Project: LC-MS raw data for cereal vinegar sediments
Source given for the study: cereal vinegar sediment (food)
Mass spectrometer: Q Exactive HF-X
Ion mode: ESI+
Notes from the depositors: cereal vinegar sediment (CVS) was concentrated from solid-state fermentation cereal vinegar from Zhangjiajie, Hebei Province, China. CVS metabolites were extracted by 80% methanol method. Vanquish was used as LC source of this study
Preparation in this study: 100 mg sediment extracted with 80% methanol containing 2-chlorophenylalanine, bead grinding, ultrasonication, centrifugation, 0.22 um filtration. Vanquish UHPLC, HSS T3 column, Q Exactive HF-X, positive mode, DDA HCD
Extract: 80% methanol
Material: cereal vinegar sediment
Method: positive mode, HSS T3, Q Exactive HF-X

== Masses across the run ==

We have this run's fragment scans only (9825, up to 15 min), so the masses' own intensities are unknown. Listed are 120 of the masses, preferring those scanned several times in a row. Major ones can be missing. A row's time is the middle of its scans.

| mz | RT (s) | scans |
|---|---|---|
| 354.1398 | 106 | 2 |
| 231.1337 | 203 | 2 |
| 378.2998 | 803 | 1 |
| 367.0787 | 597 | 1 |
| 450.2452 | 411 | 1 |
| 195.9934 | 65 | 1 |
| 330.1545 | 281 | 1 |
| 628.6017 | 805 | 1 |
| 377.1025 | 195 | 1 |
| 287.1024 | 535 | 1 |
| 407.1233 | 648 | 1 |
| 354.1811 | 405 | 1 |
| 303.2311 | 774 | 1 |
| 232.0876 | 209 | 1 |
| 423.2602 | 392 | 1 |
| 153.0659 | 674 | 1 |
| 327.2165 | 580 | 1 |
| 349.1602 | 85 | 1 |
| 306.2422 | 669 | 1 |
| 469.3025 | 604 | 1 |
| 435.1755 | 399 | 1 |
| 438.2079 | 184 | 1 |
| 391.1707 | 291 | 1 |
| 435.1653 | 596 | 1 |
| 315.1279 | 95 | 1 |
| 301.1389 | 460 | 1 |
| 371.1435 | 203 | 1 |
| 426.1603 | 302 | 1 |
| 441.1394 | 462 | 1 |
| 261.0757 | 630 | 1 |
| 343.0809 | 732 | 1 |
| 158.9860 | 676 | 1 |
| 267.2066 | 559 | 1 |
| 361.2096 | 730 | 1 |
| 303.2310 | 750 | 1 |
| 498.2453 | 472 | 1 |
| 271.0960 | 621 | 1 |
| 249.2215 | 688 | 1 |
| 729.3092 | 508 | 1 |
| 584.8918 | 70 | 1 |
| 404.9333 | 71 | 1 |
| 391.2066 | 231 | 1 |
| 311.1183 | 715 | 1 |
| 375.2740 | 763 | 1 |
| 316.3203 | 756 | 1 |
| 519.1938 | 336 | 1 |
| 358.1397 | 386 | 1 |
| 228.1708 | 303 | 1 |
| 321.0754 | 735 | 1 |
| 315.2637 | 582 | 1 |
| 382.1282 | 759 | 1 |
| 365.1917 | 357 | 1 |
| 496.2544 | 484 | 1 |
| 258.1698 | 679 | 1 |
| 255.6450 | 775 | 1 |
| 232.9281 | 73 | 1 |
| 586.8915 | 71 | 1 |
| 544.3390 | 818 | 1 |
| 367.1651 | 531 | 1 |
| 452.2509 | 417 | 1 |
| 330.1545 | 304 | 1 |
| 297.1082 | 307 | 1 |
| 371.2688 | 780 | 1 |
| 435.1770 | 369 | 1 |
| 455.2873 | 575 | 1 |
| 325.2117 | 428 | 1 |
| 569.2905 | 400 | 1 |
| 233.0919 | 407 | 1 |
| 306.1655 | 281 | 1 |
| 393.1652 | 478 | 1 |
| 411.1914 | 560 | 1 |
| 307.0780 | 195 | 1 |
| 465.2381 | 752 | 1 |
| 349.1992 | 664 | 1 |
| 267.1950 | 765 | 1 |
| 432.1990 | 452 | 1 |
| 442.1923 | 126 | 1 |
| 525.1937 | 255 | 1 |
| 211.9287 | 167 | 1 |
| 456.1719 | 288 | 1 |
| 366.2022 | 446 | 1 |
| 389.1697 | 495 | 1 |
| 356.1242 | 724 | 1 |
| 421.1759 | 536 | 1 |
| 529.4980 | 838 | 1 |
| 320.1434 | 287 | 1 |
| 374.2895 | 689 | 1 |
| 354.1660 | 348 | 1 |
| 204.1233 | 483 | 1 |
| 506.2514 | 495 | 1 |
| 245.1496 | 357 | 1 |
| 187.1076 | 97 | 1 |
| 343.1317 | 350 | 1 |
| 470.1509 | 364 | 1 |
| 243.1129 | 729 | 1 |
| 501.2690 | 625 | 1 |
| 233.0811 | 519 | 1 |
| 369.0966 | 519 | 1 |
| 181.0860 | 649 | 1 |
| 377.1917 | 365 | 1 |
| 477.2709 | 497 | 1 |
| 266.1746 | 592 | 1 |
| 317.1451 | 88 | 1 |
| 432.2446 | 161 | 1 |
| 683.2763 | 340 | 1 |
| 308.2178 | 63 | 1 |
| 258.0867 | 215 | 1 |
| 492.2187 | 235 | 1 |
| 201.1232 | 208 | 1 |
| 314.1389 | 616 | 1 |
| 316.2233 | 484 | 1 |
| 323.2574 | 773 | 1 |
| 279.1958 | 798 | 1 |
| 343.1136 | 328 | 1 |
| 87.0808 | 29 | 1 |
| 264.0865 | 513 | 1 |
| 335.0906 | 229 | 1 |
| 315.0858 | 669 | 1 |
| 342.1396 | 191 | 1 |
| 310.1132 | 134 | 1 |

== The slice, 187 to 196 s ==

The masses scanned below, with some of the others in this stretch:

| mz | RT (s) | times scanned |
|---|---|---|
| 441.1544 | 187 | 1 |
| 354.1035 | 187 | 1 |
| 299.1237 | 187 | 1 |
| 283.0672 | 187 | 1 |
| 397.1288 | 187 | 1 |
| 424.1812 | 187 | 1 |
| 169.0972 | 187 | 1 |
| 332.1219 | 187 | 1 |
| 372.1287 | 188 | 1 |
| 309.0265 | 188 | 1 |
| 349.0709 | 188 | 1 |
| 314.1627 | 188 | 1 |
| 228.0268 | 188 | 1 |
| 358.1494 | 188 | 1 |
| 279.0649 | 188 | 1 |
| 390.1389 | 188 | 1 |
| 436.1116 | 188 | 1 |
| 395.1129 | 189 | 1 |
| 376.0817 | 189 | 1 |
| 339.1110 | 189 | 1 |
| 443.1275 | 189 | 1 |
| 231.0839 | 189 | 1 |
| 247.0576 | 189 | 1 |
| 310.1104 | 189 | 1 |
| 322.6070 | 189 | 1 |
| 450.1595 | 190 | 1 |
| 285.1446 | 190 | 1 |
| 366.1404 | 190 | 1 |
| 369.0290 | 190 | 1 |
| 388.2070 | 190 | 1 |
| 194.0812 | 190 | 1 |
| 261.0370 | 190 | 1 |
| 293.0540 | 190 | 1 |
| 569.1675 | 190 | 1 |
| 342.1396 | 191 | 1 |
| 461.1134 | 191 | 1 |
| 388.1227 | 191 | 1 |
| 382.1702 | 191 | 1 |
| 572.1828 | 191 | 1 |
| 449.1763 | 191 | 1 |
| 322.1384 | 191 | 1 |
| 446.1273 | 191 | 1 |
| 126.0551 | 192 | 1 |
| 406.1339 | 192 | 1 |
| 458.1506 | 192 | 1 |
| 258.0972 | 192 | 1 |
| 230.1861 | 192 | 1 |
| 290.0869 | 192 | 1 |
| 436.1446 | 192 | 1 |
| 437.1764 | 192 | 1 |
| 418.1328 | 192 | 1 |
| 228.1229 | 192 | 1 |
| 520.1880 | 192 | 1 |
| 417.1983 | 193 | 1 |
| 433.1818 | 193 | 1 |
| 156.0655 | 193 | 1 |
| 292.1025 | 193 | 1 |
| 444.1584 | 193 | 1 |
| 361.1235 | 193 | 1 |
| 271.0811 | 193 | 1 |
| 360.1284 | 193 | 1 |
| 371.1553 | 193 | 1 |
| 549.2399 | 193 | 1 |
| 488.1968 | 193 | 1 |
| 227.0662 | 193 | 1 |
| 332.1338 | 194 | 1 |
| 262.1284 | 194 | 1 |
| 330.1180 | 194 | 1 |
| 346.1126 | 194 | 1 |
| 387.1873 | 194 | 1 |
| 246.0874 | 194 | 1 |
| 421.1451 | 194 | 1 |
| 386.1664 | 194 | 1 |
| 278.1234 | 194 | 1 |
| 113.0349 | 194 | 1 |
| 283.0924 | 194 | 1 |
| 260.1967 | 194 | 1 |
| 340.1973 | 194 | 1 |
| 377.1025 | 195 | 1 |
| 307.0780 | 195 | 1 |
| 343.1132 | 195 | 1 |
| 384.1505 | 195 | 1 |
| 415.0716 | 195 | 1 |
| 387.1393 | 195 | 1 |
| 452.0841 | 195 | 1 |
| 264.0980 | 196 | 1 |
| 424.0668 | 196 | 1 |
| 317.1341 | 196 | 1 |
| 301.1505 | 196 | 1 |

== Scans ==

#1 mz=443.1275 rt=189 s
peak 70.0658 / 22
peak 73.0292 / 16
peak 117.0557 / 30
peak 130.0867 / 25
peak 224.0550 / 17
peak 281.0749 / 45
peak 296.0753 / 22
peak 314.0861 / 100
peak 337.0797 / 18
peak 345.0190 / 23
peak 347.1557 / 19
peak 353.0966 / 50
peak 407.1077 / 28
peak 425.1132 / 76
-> Mass differences fit 2 H2O to 407.1077, C5H7NO3 to 314.0861, C6H10O5 to 281.0749. By mass alone: 130.0867 C6H12NO2+, 117.0557 C5H9O3+, 73.0292 C3H5O2+, 70.0658 C4H8N+. Commonly read as 70.0658 (proline immonium), though other structures fit. Formula: undetermined. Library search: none.

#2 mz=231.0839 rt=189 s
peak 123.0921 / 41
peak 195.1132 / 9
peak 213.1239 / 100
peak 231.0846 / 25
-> Composition C8H16NaO6+; not identified further. This ion alone may not settle the call. Much of the strong signal is not assigned to this ion.

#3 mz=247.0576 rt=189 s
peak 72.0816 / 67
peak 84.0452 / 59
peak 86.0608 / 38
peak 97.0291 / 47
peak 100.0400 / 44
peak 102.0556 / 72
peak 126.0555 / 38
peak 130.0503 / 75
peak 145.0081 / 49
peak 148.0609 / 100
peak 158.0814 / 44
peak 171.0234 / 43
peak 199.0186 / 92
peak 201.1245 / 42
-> By mass alone: 130.0503 C5H8NO3+, 126.0555 C6H8NO2+, 102.0556 C4H8NO2+, 100.0400 C4H6NO2+, 97.0291 C5H5O2+, 86.0608 C4H8NO+, 84.0452 C4H6NO+. Commonly read as 84.0452 (glutamate or glutamine fragment), though other structures fit. Formula: undetermined. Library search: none.

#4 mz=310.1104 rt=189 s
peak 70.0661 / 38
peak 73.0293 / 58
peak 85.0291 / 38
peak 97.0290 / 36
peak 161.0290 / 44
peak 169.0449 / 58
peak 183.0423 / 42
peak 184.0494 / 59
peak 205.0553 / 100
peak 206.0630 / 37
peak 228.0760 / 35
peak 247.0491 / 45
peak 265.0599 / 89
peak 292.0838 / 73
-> Probably not a sample metabolite as such: calcium adduct ion, CaC11H25NO4Cl+.

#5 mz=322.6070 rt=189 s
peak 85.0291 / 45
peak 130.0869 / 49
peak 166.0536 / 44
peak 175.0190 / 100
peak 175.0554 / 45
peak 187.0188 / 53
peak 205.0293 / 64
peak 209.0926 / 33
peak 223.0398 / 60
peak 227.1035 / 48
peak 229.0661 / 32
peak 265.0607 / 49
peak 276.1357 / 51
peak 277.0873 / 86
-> By mass alone: 85.0291 C4H5O2+. Formula: undetermined. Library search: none.

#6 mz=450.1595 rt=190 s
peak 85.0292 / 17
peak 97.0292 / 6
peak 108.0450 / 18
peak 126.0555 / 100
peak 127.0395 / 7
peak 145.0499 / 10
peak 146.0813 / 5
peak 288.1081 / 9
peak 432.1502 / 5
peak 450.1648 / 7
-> Likely formula C18H27NO12 ([M+H]+, ion C18H28NO12+).
Annotated peaks: 450.1648 C18H28NO12+ (precursor); 288.1081 C12H18NO7+; 146.0813 C6H12NO3+; 145.0499 C6H9O4+; 127.0395 C6H7O3+; 126.0555 C6H8NO2+; 108.0450 C6H6NO+; 97.0292 C5H5O2+; 85.0292 C4H5O2+

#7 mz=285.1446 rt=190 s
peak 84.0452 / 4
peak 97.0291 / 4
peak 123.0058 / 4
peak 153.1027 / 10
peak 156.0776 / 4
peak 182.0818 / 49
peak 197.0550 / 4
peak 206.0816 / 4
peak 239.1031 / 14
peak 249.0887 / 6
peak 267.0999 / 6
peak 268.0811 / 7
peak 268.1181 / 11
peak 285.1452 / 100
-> Composition C13H21N2O5+; not identified further.
Annotated peaks: 285.1452 C13H21N2O5+ (precursor); 268.1181 C13H18NO5+ (loss of NH3); 239.1031 C11H15N2O4+ (loss of C2H6O); 206.0816 C11H12NO3+; 182.0818 C9H12NO3+; 153.1027 C8H13N2O+; 97.0291 C5H5O2+; 84.0452 C4H6NO+

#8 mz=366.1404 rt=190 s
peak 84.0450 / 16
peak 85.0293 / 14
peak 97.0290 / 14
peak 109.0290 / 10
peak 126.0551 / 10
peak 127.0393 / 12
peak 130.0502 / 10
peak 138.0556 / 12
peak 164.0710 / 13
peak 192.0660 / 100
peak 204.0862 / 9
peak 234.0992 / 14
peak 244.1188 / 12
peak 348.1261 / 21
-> Likely formula C14H23NO10 ([M+H]+, ion C14H24NO10+).
Annotated peaks: 244.1188 C11H18NO5+; 234.0992 C9H16NO6+; 192.0660 C10H10NO3+; 164.0710 C9H10NO2+; 138.0556 C7H8NO2+; 130.0502 C5H8NO3+; 127.0393 C6H7O3+; 126.0551 C6H8NO2+; 109.0290 C6H5O2+; 97.0290 C5H5O2+; 85.0293 C4H5O2+; 84.0450 C4H6NO+

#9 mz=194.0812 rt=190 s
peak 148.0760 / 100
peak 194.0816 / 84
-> Composition C10H12NO3+; not identified further.
Annotated peaks: 194.0816 C10H12NO3+ (precursor); 148.0760 C9H10NO+ (loss of CH2O2)

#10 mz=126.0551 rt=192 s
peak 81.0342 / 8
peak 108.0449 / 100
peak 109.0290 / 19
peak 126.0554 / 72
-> Composition C6H8NO2+; not identified further. May be an in-source fragment.
Annotated peaks: 126.0554 C6H8NO2+ (precursor); 109.0290 C6H5O2+ (loss of NH3); 108.0449 C6H6NO+ (loss of H2O); 81.0342 C5H5O+ (loss of CH3NO)

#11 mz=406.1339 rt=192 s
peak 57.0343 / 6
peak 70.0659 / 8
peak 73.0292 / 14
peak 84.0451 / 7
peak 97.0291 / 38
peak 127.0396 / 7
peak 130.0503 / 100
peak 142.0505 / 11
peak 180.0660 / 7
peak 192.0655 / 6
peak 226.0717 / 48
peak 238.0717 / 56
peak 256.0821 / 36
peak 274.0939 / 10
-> Composition C16H24NO11+; not identified further.
Annotated peaks: 274.0939 C11H16NO7+; 256.0821 C11H14NO6+; 238.0717 C11H12NO5+; 226.0717 C10H12NO5+; 192.0655 C10H10NO3+; 180.0660 C9H10NO3+; 142.0505 C6H8NO3+; 130.0503 C5H8NO3+; 127.0396 C6H7O3+; 97.0291 C5H5O2+; 84.0451 C4H6NO+; 73.0292 C3H5O2+; 70.0659 C4H8N+; 57.0343 C3H5O+

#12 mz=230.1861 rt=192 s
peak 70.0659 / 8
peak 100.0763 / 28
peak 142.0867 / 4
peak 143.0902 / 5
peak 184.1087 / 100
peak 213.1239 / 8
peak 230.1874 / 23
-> Tentative composition C11H24N3O2+.

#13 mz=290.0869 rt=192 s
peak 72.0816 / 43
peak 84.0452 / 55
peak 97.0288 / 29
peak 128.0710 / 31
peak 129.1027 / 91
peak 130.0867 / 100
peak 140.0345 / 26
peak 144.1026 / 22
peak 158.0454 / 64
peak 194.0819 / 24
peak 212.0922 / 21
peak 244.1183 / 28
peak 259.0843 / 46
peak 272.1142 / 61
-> Mass differences fit C5H8O4 to 158.0454. By mass alone: 144.1026 C7H14NO2+, 140.0345 C6H6NO3+, 130.0867 C6H12NO2+, 128.0710 C6H10NO2+, 97.0288 C5H5O2+, 84.0452 C4H6NO+, 72.0816 C4H10N+. Commonly read as 84.0452 (glutamate or glutamine fragment), though other structures fit. Formula: undetermined. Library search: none.

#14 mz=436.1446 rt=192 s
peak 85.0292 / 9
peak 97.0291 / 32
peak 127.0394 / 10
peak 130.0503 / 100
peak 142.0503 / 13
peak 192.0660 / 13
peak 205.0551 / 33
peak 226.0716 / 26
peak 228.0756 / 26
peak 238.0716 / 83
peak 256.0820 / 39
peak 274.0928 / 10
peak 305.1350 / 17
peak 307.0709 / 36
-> Composition C17H26NO12+; not identified further.
Annotated peaks: 307.0709 C14H13NO7+•; 274.0928 C11H16NO7+; 256.0820 C11H14NO6+; 238.0716 C11H12NO5+; 226.0716 C10H12NO5+; 192.0660 C10H10NO3+; 142.0503 C6H8NO3+; 130.0503 C5H8NO3+; 127.0394 C6H7O3+; 97.0291 C5H5O2+; 85.0292 C4H5O2+

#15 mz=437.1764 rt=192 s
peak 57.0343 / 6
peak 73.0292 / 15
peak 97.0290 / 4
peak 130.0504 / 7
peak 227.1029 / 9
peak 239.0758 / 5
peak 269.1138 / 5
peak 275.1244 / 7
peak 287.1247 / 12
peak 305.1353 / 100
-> Likely formula C17H28N2O11 ([M+H]+, ion C17H29N2O11+).
Annotated peaks: 305.1353 C12H21N2O7+; 287.1247 C12H19N2O6+; 275.1244 C11H19N2O6+; 269.1138 C12H17N2O5+; 227.1029 C10H15N2O4+; 130.0504 C5H8NO3+; 97.0290 C5H5O2+; 73.0292 C3H5O2+; 57.0343 C3H5O+

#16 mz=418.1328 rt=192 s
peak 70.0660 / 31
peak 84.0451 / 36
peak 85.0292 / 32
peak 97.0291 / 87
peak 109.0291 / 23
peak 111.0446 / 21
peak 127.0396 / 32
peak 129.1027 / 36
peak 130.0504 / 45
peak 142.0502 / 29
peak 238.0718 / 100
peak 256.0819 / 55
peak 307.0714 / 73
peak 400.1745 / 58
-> Tentative composition C17H24NO11+. This ion alone may not settle the call.
Annotated peaks: 256.0819 C11H14NO6+; 238.0718 C11H12NO5+; 142.0502 C6H8NO3+; 130.0504 C5H8NO3+; 127.0396 C6H7O3+; 111.0446 C6H7O2+; 109.0291 C6H5O2+; 97.0291 C5H5O2+; 85.0292 C4H5O2+; 84.0451 C4H6NO+; 70.0660 C4H8N+

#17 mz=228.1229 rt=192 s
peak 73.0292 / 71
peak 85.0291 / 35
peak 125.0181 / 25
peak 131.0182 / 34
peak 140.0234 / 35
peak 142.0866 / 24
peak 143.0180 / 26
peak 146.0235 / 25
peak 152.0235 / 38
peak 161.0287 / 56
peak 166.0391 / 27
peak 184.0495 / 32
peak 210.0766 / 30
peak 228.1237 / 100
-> Composition C11H18NO4+; not identified further. Much of the strong signal is not assigned to this ion.

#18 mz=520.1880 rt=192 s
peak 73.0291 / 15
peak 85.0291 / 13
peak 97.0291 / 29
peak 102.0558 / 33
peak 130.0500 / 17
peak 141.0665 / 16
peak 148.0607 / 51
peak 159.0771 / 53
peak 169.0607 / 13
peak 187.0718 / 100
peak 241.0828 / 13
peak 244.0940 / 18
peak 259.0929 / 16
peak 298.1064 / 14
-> By mass alone: 159.0771 C6H11N2O3+, 141.0665 C6H9N2O2+, 130.0500 C5H8NO3+, 102.0558 C4H8NO2+, 97.0291 C5H5O2+, 85.0291 C4H5O2+, 73.0291 C3H5O2+. Ranked ion formulas (unconfirmed): C19H30N5O12+, score 0.27. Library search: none.

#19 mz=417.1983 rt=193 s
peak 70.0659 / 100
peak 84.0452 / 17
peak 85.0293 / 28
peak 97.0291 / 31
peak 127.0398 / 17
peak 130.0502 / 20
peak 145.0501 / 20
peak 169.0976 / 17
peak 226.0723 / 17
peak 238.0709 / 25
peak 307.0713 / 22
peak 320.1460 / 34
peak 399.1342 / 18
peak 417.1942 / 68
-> Ranked ion formulas (unconfirmed): C17H29N4O8+, score 0.55. If right, neutral C17H28N4O8, [M+H]+. If C17H29N4O8+: peaks explained: 320.1460 C12H22N3O7+, 226.0723 C10H12NO5+, 169.0976 C8H13N2O2+, 145.0501 C6H9O4+, 130.0502 C5H8NO3+, 127.0398 C6H7O3+, 97.0291 C5H5O2+, 85.0293 C4H5O2+, 84.0452 C4H6NO+, 70.0659 C4H8N+. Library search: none.

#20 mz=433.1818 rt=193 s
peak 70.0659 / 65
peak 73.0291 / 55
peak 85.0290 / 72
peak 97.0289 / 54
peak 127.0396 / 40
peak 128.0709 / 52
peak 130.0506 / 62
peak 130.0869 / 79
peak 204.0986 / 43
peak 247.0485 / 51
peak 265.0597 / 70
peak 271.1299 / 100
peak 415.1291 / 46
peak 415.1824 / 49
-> Mass differences fit C6H10O5 to 271.1299. By mass alone: 130.0869 C6H12NO2+, 130.0506 C5H8NO3+, 128.0709 C6H10NO2+, 127.0396 C6H7O3+, 97.0289 C5H5O2+, 85.0290 C4H5O2+, 73.0291 C3H5O2+, 70.0659 C4H8N+. Commonly read as 70.0659 (proline immonium), though other structures fit. Formula: undetermined. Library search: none.

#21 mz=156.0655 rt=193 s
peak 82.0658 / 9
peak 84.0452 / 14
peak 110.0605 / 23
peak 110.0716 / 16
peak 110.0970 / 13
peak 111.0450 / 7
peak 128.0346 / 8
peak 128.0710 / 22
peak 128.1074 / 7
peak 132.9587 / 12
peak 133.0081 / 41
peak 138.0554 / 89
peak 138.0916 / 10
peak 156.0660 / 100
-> Likely formula C7H9NO3 ([M+H]+, ion C7H10NO3+).
Annotated peaks: 156.0660 C7H10NO3+ (precursor); 138.0554 C7H8NO2+ (loss of H2O); 128.0710 C6H10NO2+ (loss of CO); 128.0346 C5H6NO3+ (loss of C2H4); 111.0450 C6H7O2+ (loss of CH3NO); 110.0605 C6H8NO+ (loss of CH2O2); 84.0452 C4H6NO+ (loss of C3H4O2); 82.0658 C5H8N+ (loss of C2H2O3)

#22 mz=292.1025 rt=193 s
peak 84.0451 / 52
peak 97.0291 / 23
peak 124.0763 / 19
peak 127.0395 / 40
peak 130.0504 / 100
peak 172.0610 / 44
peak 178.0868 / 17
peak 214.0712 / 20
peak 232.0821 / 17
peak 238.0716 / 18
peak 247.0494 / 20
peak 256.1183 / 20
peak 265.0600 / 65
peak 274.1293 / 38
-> Composition C11H18NO8+; not identified further.
Annotated peaks: 238.0716 C11H12NO5+ (loss of 3 H2O); 232.0821 C9H14NO6+ (loss of C2H4O2); 214.0712 C9H12NO5+ (loss of C2H6O3); 178.0868 C10H12NO2+; 172.0610 C7H10NO4+; 130.0504 C5H8NO3+; 127.0395 C6H7O3+; 124.0763 C7H10NO+; 97.0291 C5H5O2+; 84.0451 C4H6NO+

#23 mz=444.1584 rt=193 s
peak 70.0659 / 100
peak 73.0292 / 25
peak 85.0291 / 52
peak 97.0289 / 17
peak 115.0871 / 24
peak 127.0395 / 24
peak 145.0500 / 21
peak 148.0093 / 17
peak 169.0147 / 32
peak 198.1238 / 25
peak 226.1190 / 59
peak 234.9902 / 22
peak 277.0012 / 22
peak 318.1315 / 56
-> By mass alone: 127.0395 C6H7O3+, 115.0871 C5H11N2O+, 97.0289 C5H5O2+, 85.0291 C4H5O2+, 73.0292 C3H5O2+, 70.0659 C4H8N+. Commonly read as 70.0659 (proline immonium), though other structures fit. Formula: undetermined. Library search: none.

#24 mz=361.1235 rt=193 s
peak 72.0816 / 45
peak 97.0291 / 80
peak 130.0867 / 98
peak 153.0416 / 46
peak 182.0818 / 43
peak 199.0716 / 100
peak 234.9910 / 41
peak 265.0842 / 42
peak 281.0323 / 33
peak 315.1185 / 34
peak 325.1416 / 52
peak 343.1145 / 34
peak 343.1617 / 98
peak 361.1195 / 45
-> Mass differences fit H2O to 343.1145, CH2O2 to 315.1185, C6H10O5 to 199.0716. By mass alone: 130.0867 C6H12NO2+, 97.0291 C5H5O2+, 72.0816 C4H10N+. Formula: undetermined. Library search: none.

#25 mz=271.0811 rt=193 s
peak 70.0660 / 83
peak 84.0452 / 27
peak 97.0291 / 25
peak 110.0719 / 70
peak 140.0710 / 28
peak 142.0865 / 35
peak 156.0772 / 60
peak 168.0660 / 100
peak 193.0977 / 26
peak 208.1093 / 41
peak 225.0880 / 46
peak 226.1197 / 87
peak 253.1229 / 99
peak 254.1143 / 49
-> By mass alone: 156.0772 C6H10N3O2+, 140.0710 C7H10NO2+, 110.0719 C5H8N3+, 97.0291 C5H5O2+, 84.0452 C4H6NO+, 70.0660 C4H8N+. Commonly read as 110.0719 (histidine immonium), 84.0452 (glutamate or glutamine fragment), 70.0660 (proline immonium), though other structures fit. Formula: undetermined. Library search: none.

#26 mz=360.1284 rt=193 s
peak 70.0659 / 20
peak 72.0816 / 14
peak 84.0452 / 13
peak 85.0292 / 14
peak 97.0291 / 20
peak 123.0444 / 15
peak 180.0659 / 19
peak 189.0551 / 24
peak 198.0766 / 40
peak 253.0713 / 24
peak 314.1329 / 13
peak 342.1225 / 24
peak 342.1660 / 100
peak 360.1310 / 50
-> Tentative composition C15H22NO9+. This ion alone may not settle the call.
Annotated peaks: 360.1310 C15H22NO9+ (precursor); 253.0713 C12H13O6+; 198.0766 C9H12NO4+; 189.0551 C11H9O3+; 180.0659 C9H10NO3+; 123.0444 C7H7O2+; 97.0291 C5H5O2+; 85.0292 C4H5O2+; 84.0452 C4H6NO+; 72.0816 C4H10N+; 70.0659 C4H8N+

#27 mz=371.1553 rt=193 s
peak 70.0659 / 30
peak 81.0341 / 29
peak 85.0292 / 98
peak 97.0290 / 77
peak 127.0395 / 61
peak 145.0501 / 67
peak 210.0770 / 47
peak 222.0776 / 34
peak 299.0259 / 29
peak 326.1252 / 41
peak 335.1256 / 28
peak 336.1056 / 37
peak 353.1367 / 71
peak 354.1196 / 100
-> By mass alone: 127.0395 C6H7O3+, 97.0290 C5H5O2+, 85.0292 C4H5O2+, 81.0341 C5H5O+, 70.0659 C4H8N+. Commonly read as 70.0659 (proline immonium), though other structures fit. Formula: undetermined. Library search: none.

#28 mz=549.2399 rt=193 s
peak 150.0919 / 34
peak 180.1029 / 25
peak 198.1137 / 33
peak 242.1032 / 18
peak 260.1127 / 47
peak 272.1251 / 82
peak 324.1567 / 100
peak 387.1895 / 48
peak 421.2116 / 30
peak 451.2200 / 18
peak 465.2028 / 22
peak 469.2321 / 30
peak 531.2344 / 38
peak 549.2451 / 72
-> Mass differences fit C6H10O5 to 387.1895. By mass alone: 150.0919 C9H12NO+. Formula: undetermined. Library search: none.

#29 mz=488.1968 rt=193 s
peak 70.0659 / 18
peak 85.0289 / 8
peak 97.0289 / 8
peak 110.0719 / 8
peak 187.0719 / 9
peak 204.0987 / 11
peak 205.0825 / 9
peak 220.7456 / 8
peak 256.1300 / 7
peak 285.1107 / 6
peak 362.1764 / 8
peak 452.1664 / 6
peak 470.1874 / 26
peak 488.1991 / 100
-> Mass differences fit H2O to 470.1874. By mass alone: 110.0719 C5H8N3+, 97.0289 C5H5O2+, 85.0289 C4H5O2+, 70.0659 C4H8N+. Commonly read as 110.0719 (histidine immonium), 70.0659 (proline immonium), though other structures fit. Ranked ion formulas (unconfirmed): C23H30N5O5S+, score 0.10. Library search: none.

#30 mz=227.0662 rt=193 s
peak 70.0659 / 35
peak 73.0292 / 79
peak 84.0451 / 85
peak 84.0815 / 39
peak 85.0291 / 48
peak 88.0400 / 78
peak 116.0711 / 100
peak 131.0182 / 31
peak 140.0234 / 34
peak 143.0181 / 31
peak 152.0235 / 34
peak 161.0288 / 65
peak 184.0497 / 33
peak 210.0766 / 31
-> Tentative composition C9H11N2O5+.

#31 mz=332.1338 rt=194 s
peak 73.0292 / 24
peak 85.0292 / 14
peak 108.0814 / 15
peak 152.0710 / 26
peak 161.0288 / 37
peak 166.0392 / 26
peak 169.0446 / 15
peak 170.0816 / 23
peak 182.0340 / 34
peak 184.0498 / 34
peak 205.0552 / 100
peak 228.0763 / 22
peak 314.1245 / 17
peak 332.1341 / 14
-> Tentative composition C14H22NO8+. A better scan would help confirm this. Much of the strong signal is not assigned to this ion.

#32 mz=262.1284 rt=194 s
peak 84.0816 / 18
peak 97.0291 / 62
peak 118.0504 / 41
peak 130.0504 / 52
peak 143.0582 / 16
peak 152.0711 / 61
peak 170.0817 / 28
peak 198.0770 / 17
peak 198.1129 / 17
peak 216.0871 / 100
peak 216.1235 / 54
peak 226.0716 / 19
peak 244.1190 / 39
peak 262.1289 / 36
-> Composition C11H20NO6+; not identified further.
Annotated peaks: 262.1289 C11H20NO6+ (precursor); 244.1190 C11H18NO5+ (loss of H2O); 216.1235 C10H18NO4+ (loss of CH2O2); 216.0871 C9H14NO5+ (loss of C2H6O); 198.1129 C10H16NO3+ (loss of CH2O2 + H2O); 198.0770 C9H12NO4+; 170.0817 C8H12NO3+ (loss of C3H8O3); 152.0711 C8H10NO2+; 130.0504 C5H8NO3+; 118.0504 C4H8NO3+; 97.0291 C5H5O2+; 84.0816 C5H10N+

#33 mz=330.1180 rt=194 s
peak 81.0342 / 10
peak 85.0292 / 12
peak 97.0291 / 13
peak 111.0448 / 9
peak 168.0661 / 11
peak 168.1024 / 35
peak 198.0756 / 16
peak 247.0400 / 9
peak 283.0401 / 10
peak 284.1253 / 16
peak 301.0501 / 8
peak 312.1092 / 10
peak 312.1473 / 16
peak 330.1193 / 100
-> Tentative composition C14H20NO8+.
Annotated peaks: 330.1193 C14H20NO8+ (precursor); 312.1092 C14H18NO7+ (loss of H2O); 168.1024 C9H14NO2+; 168.0661 C8H10NO3+; 111.0448 C6H7O2+; 97.0291 C5H5O2+; 85.0292 C4H5O2+; 81.0342 C5H5O+

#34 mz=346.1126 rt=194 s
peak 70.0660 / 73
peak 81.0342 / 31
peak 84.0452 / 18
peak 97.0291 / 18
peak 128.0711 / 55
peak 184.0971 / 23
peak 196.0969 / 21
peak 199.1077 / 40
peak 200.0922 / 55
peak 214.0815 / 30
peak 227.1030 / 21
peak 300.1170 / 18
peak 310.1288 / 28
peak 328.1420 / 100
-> Tentative composition C14H20NO9+. This ion alone may not settle the call.
Annotated peaks: 200.0922 C9H14NO4+; 196.0969 C10H14NO3+; 184.0971 C9H14NO3+; 128.0711 C6H10NO2+; 97.0291 C5H5O2+; 84.0452 C4H6NO+; 81.0342 C5H5O+; 70.0660 C4H8N+

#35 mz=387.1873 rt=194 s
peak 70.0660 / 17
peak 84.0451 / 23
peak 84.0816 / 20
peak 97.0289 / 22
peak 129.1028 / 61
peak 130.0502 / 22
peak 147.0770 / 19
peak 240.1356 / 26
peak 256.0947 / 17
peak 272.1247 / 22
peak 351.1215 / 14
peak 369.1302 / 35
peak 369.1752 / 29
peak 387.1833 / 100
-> By mass alone: 147.0770 C5H11N2O3+, 130.0502 C5H8NO3+, 129.1028 C6H13N2O+, 97.0289 C5H5O2+, 84.0816 C5H10N+, 84.0451 C4H6NO+, 70.0660 C4H8N+. Commonly read as 84.0816 (lysine or pipecolate immonium), 84.0451 (glutamate or glutamine fragment), 70.0660 (proline immonium), though other structures fit. Formula: undetermined. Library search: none.

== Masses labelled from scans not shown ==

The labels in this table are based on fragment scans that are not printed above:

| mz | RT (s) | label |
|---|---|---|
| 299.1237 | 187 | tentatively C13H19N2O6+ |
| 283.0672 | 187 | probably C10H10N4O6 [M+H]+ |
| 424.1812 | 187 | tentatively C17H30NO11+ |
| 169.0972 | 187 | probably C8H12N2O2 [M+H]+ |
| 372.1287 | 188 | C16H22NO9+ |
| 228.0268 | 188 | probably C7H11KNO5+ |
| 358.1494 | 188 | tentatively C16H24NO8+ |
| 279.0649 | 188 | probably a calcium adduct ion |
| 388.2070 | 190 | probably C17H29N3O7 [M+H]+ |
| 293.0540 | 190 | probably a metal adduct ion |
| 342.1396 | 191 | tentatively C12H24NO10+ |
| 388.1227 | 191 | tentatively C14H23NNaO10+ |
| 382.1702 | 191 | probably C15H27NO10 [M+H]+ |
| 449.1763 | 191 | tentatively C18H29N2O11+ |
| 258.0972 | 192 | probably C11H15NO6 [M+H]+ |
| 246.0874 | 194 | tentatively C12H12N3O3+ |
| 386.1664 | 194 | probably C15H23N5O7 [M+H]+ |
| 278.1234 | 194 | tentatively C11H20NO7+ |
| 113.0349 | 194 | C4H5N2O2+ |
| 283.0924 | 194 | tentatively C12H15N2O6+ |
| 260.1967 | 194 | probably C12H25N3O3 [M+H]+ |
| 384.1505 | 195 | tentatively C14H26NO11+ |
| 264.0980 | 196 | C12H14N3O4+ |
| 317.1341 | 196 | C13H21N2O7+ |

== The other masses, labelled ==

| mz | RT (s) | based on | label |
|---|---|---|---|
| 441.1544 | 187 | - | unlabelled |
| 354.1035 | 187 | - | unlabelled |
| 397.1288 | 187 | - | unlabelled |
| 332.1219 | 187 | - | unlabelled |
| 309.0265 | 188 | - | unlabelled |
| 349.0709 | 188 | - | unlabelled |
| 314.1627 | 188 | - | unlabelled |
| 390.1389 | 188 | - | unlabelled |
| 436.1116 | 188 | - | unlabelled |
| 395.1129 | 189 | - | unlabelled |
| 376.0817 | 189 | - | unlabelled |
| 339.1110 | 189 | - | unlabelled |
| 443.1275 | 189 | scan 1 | unlabelled |
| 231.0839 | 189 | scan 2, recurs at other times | probably C8H16NaO6+ (the spectrum may be mixed) (perhaps background, or a peak's tail) |
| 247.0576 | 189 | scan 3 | unlabelled |
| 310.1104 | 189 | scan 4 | probably a calcium adduct ion |
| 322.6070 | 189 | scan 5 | unlabelled |
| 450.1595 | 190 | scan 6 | probably C18H27NO12 [M+H]+ |
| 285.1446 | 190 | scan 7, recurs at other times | C13H21N2O5+ (perhaps background, or a peak's tail) |
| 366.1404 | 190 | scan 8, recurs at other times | probably C14H23NO10 [M+H]+ (perhaps background, or a peak's tail) |
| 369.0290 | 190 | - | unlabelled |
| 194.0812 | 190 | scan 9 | C10H12NO3+ |
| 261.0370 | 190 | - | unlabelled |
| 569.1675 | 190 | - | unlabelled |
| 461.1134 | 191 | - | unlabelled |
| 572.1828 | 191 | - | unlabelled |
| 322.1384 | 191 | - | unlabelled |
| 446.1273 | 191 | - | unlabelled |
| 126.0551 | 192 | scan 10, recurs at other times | C6H8NO2+ (perhaps background, or a peak's tail) |
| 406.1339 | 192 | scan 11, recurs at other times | C16H24NO11+ (perhaps background, or a peak's tail) |
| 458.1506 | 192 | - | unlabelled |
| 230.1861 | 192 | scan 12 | tentatively C11H24N3O2+ |
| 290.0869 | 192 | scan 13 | unlabelled |
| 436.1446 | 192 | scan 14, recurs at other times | C17H26NO12+ (perhaps background, or a peak's tail) |
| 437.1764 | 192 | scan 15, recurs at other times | probably C17H28N2O11 [M+H]+ (perhaps background, or a peak's tail) |
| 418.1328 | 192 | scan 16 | tentatively C17H24NO11+ |
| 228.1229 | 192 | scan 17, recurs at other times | probably C11H18NO4+ (the spectrum may be mixed) (perhaps background, or a peak's tail) |
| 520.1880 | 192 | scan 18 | unlabelled |
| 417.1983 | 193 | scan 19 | unlabelled |
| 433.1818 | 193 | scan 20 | unlabelled |
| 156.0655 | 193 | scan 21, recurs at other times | probably C7H9NO3 [M+H]+ (perhaps background, or a peak's tail) |
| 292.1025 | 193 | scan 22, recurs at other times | C11H18NO8+ (perhaps background, or a peak's tail) |
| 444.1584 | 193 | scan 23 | unlabelled |
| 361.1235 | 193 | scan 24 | unlabelled |
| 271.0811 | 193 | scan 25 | unlabelled |
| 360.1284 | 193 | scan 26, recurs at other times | tentatively C15H22NO9+ (perhaps background, or a peak's tail) |
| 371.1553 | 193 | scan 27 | unlabelled |
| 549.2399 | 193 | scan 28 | unlabelled |
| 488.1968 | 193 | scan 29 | unlabelled |
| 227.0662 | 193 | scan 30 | tentatively C9H11N2O5+ |
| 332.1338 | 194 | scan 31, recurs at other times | tentatively C14H22NO8+ (the spectrum may be mixed) (perhaps background, or a peak's tail) |
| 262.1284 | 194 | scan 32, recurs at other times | C11H20NO6+ (perhaps background, or a peak's tail) |
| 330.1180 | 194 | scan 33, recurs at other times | tentatively C14H20NO8+ (perhaps background, or a peak's tail) |
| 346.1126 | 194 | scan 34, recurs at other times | tentatively C14H20NO9+ (perhaps background, or a peak's tail) |
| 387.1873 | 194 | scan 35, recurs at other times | unlabelled (perhaps background, or a peak's tail) |
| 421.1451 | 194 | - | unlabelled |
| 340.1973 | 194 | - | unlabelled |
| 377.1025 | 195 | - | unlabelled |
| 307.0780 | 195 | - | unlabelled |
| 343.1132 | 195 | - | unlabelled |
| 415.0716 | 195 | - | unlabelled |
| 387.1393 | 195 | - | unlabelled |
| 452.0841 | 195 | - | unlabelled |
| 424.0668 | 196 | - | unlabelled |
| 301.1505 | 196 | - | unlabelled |